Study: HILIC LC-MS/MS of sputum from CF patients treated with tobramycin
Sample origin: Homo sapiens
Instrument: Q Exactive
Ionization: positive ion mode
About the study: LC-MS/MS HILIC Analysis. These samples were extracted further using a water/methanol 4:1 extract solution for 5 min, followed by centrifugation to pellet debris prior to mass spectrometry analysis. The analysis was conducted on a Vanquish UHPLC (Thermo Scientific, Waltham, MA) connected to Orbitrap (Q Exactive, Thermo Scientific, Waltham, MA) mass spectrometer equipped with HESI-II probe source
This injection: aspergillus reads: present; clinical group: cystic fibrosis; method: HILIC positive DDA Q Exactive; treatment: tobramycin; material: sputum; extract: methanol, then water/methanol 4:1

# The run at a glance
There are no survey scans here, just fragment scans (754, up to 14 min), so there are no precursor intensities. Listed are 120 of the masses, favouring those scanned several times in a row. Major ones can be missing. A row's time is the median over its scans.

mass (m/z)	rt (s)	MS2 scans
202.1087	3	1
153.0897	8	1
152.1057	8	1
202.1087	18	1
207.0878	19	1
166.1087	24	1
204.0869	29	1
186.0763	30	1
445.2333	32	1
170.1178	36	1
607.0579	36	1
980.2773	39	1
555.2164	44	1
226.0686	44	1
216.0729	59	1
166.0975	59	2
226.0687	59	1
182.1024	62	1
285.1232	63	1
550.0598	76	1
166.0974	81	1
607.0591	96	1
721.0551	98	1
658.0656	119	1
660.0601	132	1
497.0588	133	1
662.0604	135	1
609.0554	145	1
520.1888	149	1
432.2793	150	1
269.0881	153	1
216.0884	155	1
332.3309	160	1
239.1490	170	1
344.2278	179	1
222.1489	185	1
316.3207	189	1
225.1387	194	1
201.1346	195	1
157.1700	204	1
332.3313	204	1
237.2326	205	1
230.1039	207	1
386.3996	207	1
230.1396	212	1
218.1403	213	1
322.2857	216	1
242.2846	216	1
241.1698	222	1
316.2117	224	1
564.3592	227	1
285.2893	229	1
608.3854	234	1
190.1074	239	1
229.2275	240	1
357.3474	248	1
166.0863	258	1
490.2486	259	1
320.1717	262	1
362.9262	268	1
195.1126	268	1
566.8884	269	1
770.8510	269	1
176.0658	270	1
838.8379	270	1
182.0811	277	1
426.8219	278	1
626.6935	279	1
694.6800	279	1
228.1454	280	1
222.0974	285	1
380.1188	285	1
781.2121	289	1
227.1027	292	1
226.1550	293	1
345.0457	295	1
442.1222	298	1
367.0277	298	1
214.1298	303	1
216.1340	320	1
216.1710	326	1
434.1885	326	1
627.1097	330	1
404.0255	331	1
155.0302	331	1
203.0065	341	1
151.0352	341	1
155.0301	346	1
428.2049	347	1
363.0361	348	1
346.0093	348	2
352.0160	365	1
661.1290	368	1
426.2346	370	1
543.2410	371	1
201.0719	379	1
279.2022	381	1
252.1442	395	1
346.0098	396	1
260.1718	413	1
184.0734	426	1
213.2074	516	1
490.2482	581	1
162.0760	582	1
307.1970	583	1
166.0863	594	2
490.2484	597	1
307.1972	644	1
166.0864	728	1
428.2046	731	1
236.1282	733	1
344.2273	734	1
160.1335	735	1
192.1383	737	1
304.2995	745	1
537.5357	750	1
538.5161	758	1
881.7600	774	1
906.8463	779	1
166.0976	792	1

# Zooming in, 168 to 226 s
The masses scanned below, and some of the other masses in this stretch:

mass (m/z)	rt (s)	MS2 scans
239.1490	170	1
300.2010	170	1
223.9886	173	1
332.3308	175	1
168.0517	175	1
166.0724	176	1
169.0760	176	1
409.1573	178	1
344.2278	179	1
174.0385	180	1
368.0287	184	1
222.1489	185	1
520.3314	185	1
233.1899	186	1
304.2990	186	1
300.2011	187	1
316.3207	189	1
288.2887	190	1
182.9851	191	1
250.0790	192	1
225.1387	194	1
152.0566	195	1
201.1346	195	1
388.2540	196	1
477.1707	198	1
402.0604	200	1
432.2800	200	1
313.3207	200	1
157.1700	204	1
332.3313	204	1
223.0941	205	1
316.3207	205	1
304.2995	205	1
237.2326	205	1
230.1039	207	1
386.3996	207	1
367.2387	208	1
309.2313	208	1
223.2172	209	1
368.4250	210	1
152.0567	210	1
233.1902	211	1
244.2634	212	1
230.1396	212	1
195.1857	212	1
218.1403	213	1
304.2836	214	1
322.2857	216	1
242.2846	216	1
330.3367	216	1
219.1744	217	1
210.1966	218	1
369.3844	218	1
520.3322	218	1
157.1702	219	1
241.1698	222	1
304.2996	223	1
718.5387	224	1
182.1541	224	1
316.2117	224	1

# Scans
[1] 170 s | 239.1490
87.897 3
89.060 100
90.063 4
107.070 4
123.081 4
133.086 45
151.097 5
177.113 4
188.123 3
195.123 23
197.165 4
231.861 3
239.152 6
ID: [M+H]+ of C10H22O6; probably pentaethylene glycol, OCCOCCOCCOCCOCCO or a near isomer. Likely class: Organooxygen compounds.
Ranked candidates for C10H22O6 [M+H]+:
pentaethylene glycol, OCCOCCOCCOCCOCCO, p=0.46
something else, p=0.54
Fragment ions:
m/z 239.152 C10H23O6+ precursor
m/z 195.123 C8H19O5+ (loss of C2H4O)
m/z 151.097 C6H15O4+ (loss of C4H8O2)
m/z 133.086 C6H13O3+
m/z 123.081 C8H11O+
m/z 89.060 C4H9O2+

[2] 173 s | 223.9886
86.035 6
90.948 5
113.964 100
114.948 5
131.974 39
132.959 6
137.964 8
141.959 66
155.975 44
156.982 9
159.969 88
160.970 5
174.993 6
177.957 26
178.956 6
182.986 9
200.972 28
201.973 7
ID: Reads as inorganic or metal-containing ion.

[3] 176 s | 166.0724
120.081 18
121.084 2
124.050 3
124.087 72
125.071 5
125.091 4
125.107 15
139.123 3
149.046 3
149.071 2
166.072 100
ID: Ion formula probably C6H8N5O+.

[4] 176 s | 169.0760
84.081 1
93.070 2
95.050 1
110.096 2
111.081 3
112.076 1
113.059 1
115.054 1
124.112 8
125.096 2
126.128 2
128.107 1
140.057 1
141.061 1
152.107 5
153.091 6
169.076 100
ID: By mass alone: 115.054 C9H7+, 93.070 C7H9+. Formula: undetermined. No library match.

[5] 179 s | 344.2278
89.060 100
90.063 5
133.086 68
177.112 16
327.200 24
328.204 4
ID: Tentatively heptaethylene glycol, OCCOCCOCCOCCOCCOCCOCCO (C14H30O8, [M+NH4]+). Likely class: Organooxygen compounds.
Ranked candidates for C14H30O8 [M+NH4]+:
heptaethylene glycol, OCCOCCOCCOCCOCCOCCOCCO, p=0.67
something else, p=0.33
Fragment ions:
m/z 327.200 C14H31O8+ (loss of NH3)
m/z 177.112 C8H17O4+
m/z 133.086 C6H13O3+
m/z 89.060 C4H9O2+

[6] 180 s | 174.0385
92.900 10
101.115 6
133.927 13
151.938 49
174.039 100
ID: Reads as inorganic or metal-containing ion.

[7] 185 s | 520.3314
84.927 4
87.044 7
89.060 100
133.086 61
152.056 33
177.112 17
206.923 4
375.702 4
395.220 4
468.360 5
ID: Likely undecaethylene glycol, OCCOCCOCCOCCOCCOCCOCCOCCOCCOCCOCCO (C22H46O12, [M+NH4]+). Likely class: Organooxygen compounds.
Ranked candidates for C22H46O12 [M+NH4]+:
undecaethylene glycol, OCCOCCOCCOCCOCCOCCOCCOCCOCCOCCOCCO, p=0.79
something else, p=0.21
Fragment ions:
m/z 177.112 C8H17O4+
m/z 133.086 C6H13O3+
m/z 89.060 C4H9O2+
m/z 87.044 C4H7O2+

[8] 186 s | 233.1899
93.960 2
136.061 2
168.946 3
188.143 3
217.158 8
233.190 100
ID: Ion formula probably C16H25O+.

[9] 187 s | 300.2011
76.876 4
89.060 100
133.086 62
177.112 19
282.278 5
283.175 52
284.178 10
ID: Likely Hexaethylene glycol, OCCOCCOCCOCCOCCOCCO (C12H26O7, [M+NH4]+). Likely class: Organooxygen compounds.
Ranked candidates for C12H26O7 [M+NH4]+:
Hexaethylene glycol, OCCOCCOCCOCCOCCOCCO, p=0.72
something else, p=0.28
Fragment ions:
m/z 283.175 C12H27O7+ (loss of NH3)
m/z 133.086 C6H13O3+
m/z 89.060 C4H9O2+

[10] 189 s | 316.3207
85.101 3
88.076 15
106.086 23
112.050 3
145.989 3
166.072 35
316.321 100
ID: The ion is C19H42NO2+. This scan alone may not settle the call.
Fragment ions:
m/z 316.321 C19H42NO2+ precursor
m/z 106.086 C4H12NO2+
m/z 88.076 C4H10NO+
m/z 85.101 C6H13+

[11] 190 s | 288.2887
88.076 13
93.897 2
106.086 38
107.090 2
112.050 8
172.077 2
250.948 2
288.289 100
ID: Ion formula probably C17H38NO2+. This scan alone may not settle the call.
Ranked candidates for C17H34O2 [M+NH4]+:
FA 17:0, CCCCCCCCCCCCCCCCC(=O)O, p=0.23
Methyl hexadecanoate, CCCCCCCCCCCCCCCC(=O)OC, p=0.13
something else, p=0.64
Fragment ions:
m/z 288.289 C17H38NO2+ precursor
m/z 106.086 C4H12NO2+
m/z 88.076 C4H10NO+

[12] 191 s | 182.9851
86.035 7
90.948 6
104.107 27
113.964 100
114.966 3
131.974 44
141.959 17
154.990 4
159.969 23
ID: Reads as inorganic or metal-containing ion.

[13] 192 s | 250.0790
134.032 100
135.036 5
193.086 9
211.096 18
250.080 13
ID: Tentatively Deoxycytidine, N=c1ccn(C2CC(O)C(CO)O2)c(O)n1 (C9H13N3O4, [M+Na]+).
Ranked candidates for C9H13N3O4 [M+Na]+:
Deoxycytidine, N=c1ccn(C2CC(O)C(CO)O2)c(O)n1, p=0.62
CC1OC(n2ccc(N)nc2=O)C(O)C1O, p=0.04
something else, p=0.34
Fragment ions:
m/z 250.080 C9H13N3NaO4+ precursor
m/z 134.032 C4H5N3NaO+

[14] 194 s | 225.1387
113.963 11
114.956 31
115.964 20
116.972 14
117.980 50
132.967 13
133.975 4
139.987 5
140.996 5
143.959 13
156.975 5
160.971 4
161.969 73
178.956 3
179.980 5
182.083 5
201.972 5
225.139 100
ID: Reads as inorganic or metal-containing ion.

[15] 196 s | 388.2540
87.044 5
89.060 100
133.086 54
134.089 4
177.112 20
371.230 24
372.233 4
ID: Tentatively Octaethylene glycol, OCCOCCOCCOCCOCCOCCOCCOCCO (C16H34O9, [M+NH4]+). Likely class: Organooxygen compounds.
Ranked candidates for C16H34O9 [M+NH4]+:
Octaethylene glycol, OCCOCCOCCOCCOCCOCCOCCOCCO, p=0.70
something else, p=0.30
Fragment ions:
m/z 177.112 C8H17O4+
m/z 133.086 C6H13O3+
m/z 89.060 C4H9O2+
m/z 87.044 C4H7O2+

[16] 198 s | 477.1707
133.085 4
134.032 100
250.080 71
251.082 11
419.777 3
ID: Tentatively Deoxycytidine, N=c1ccn(C2CC(O)C(CO)O2)c(O)n1 (C9H13N3O4, [2M+Na]+). This ion alone may not settle the call.
Fragment ions:
m/z 250.080 C9H13N3NaO4+
m/z 134.032 C4H5N3NaO+

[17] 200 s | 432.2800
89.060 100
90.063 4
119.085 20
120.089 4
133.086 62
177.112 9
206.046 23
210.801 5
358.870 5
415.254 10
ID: Likely Nonaethylene glycol, OCCOCCOCCOCCOCCOCCOCCOCCOCCO (C18H38O10, [M+NH4]+). Likely class: Organooxygen compounds.
Ranked candidates for C18H38O10 [M+NH4]+:
Nonaethylene glycol, OCCOCCOCCOCCOCCOCCOCCOCCOCCO, p=0.84
something else, p=0.16
Fragment ions:
m/z 415.254 C18H39O10+ (loss of NH3)
m/z 177.112 C8H17O4+
m/z 133.086 C6H13O3+
m/z 119.085 C9H11+
m/z 89.060 C4H9O2+

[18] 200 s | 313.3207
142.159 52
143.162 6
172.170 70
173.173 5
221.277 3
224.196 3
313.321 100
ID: Ion C19H41N2O+, likely [M+H]+ of C19H40N2O; structure open. This scan alone may not settle the call.
Fragment ions:
m/z 313.321 C19H41N2O+ precursor
m/z 172.170 C10H22NO+
m/z 142.159 C9H20N+

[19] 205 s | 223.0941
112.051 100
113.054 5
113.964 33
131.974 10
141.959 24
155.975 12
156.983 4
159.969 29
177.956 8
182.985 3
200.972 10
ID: The ion is C8H11N6O2+. Some main peaks are unassigned, so the spectrum may be mixed.

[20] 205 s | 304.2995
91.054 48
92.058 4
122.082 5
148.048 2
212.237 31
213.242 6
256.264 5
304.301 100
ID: The ion is C21H38N+. Likely class: Benzene and substituted derivatives. This scan alone may not settle the call.
Fragment ions:
m/z 304.301 C21H38N+ precursor
m/z 212.237 C14H30N+ (loss of C7H8)
m/z 91.054 C7H7+

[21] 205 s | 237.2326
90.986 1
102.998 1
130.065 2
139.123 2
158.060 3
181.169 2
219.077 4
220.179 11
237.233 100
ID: By mass alone: 139.123 C8H15N2+. Formula: undetermined. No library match.

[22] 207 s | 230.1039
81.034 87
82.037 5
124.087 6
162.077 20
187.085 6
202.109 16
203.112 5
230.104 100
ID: Tentatively Cn1cnc2c(NCc3ccco3)ncnc21 or a related isomer (C11H11N5O, [M+H]+).
Ranked candidates for C11H11N5O [M+H]+:
Cn1cnc2c(NCc3ccco3)ncnc21, p=0.17
something else, p=0.83
Fragment ions:
m/z 230.104 C11H12N5O+ precursor
m/z 202.109 C10H12N5+ (loss of CO)
m/z 162.077 C7H8N5+ (loss of C4H4O)
m/z 81.034 C5H5O+

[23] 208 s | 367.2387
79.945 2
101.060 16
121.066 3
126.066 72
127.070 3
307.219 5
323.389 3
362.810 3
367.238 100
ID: The ion is C23H31N2O2+. This scan alone may not settle the call.

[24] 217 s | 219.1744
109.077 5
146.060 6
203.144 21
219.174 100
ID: The ion is C15H23O+.
Fragment ions:
m/z 219.174 C15H23O+ precursor
m/z 203.144 C14H19O+ (loss of CH4)

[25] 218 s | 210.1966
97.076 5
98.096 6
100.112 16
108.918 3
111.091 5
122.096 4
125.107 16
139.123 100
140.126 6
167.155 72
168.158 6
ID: The ion is C12H24N3+.
Fragment ions:
m/z 167.155 C10H19N2+ (loss of C2H5N)
m/z 139.123 C8H15N2+ (loss of C4H9N)
m/z 125.107 C7H13N2+ (loss of C5H11N)
m/z 122.096 C8H12N+ (loss of C4H12N2)
m/z 111.091 C6H11N2+ (loss of C6H13N)
m/z 100.112 C6H14N+
m/z 98.096 C6H12N+
m/z 97.076 C5H9N2+

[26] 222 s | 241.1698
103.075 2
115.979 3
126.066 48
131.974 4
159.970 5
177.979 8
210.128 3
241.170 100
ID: The ion is C16H21N2+. This scan alone may not settle the call.

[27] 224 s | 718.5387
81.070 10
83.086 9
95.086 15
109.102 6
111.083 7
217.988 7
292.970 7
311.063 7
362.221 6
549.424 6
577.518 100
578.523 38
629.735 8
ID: [M+H]+ of PE 34:1, C39H76NO8P (rule-based lipid annotation).
Fragment ions:
m/z 577.518 C37H69O4+
m/z 109.102 C8H13+
m/z 95.086 C7H11+
m/z 83.086 C6H11+
m/z 81.070 C6H9+

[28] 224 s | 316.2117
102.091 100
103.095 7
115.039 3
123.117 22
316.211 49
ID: Ion C16H30NO5+, likely [M+H]+ of C16H29NO5; structure open. Likely class: Fatty Acyls.
Ranked candidates for C16H29NO5 [M+H]+:
COC(=O)CCC(=O)OCCN1C(C)(C)CC(O)CC1(C)C, p=0.11
CC1(C)CC(OC(=O)CCCC(=O)O)CC(C)(C)N1CCO (in silico), p=0.03
COC(=O)CCC(=O)OC1CC(C)(C)N(CCO)C(C)(C)C1 (in silico), p=0.03
something else, p=0.83
Fragment ions:
m/z 316.211 C16H30NO5+ precursor
m/z 123.117 C9H15+
m/z 102.091 C5H12NO+

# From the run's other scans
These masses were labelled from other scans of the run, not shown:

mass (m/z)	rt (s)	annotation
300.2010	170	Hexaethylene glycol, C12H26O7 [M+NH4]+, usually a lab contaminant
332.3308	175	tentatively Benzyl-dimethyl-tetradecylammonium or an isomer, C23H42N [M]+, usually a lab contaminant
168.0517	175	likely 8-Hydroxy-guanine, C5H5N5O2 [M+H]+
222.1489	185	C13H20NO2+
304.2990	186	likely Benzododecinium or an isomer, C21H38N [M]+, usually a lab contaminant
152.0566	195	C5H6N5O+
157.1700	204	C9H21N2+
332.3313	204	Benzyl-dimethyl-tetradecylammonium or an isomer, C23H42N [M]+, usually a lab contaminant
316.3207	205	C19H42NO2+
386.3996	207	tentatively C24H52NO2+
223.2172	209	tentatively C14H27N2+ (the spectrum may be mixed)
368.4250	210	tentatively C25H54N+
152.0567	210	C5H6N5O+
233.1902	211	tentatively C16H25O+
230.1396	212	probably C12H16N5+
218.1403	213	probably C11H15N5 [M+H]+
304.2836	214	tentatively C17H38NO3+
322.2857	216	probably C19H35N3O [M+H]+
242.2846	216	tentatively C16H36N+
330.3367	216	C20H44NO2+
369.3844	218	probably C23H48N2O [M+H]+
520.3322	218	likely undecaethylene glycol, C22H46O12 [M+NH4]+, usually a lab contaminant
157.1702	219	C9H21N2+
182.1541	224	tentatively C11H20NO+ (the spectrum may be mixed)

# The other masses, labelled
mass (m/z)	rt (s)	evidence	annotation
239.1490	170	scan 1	likely pentaethylene glycol or an isomer, C10H22O6 [M+H]+, usually a lab contaminant
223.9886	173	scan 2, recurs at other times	probably an inorganic or metal-containing ion (perhaps background, or a peak's tail)
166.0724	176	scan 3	tentatively C6H8N5O+
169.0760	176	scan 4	unknown
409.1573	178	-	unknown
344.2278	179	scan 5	tentatively heptaethylene glycol, C14H30O8 [M+NH4]+, usually a lab contaminant
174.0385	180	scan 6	probably an inorganic or metal-containing ion
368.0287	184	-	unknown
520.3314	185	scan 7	likely undecaethylene glycol, C22H46O12 [M+NH4]+, usually a lab contaminant
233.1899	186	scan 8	tentatively C16H25O+
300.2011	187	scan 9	likely Hexaethylene glycol, C12H26O7 [M+NH4]+, usually a lab contaminant
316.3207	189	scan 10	probably C19H42NO2+
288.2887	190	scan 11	tentatively C17H38NO2+
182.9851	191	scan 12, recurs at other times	probably an inorganic or metal-containing ion (perhaps background, or a peak's tail)
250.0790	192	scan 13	tentatively Deoxycytidine, C9H13N3O4 [M+Na]+
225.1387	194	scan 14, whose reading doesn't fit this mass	unknown
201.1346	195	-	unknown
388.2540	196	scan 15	tentatively Octaethylene glycol, C16H34O9 [M+NH4]+, usually a lab contaminant
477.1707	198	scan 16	tentatively Deoxycytidine, C9H13N3O4 [2M+Na]+
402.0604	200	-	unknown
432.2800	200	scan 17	likely Nonaethylene glycol, C18H38O10 [M+NH4]+, usually a lab contaminant
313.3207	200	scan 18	probably C19H40N2O [M+H]+
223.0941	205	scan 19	probably C8H11N6O2+ (the spectrum may be mixed)
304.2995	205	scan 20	probably C21H38N+
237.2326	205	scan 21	unknown
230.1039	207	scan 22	tentatively Cn1cnc2c(NCc3ccco3)ncnc21 or an isomer, C11H11N5O [M+H]+
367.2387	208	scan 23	probably C23H31N2O2+
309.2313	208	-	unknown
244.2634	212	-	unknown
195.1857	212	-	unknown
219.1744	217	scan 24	C15H23O+
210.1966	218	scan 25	C12H24N3+
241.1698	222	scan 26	probably C16H21N2+
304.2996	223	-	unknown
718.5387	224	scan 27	PE 34:1, C39H76NO8P [M+H]+
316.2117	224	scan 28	probably C16H29NO5 [M+H]+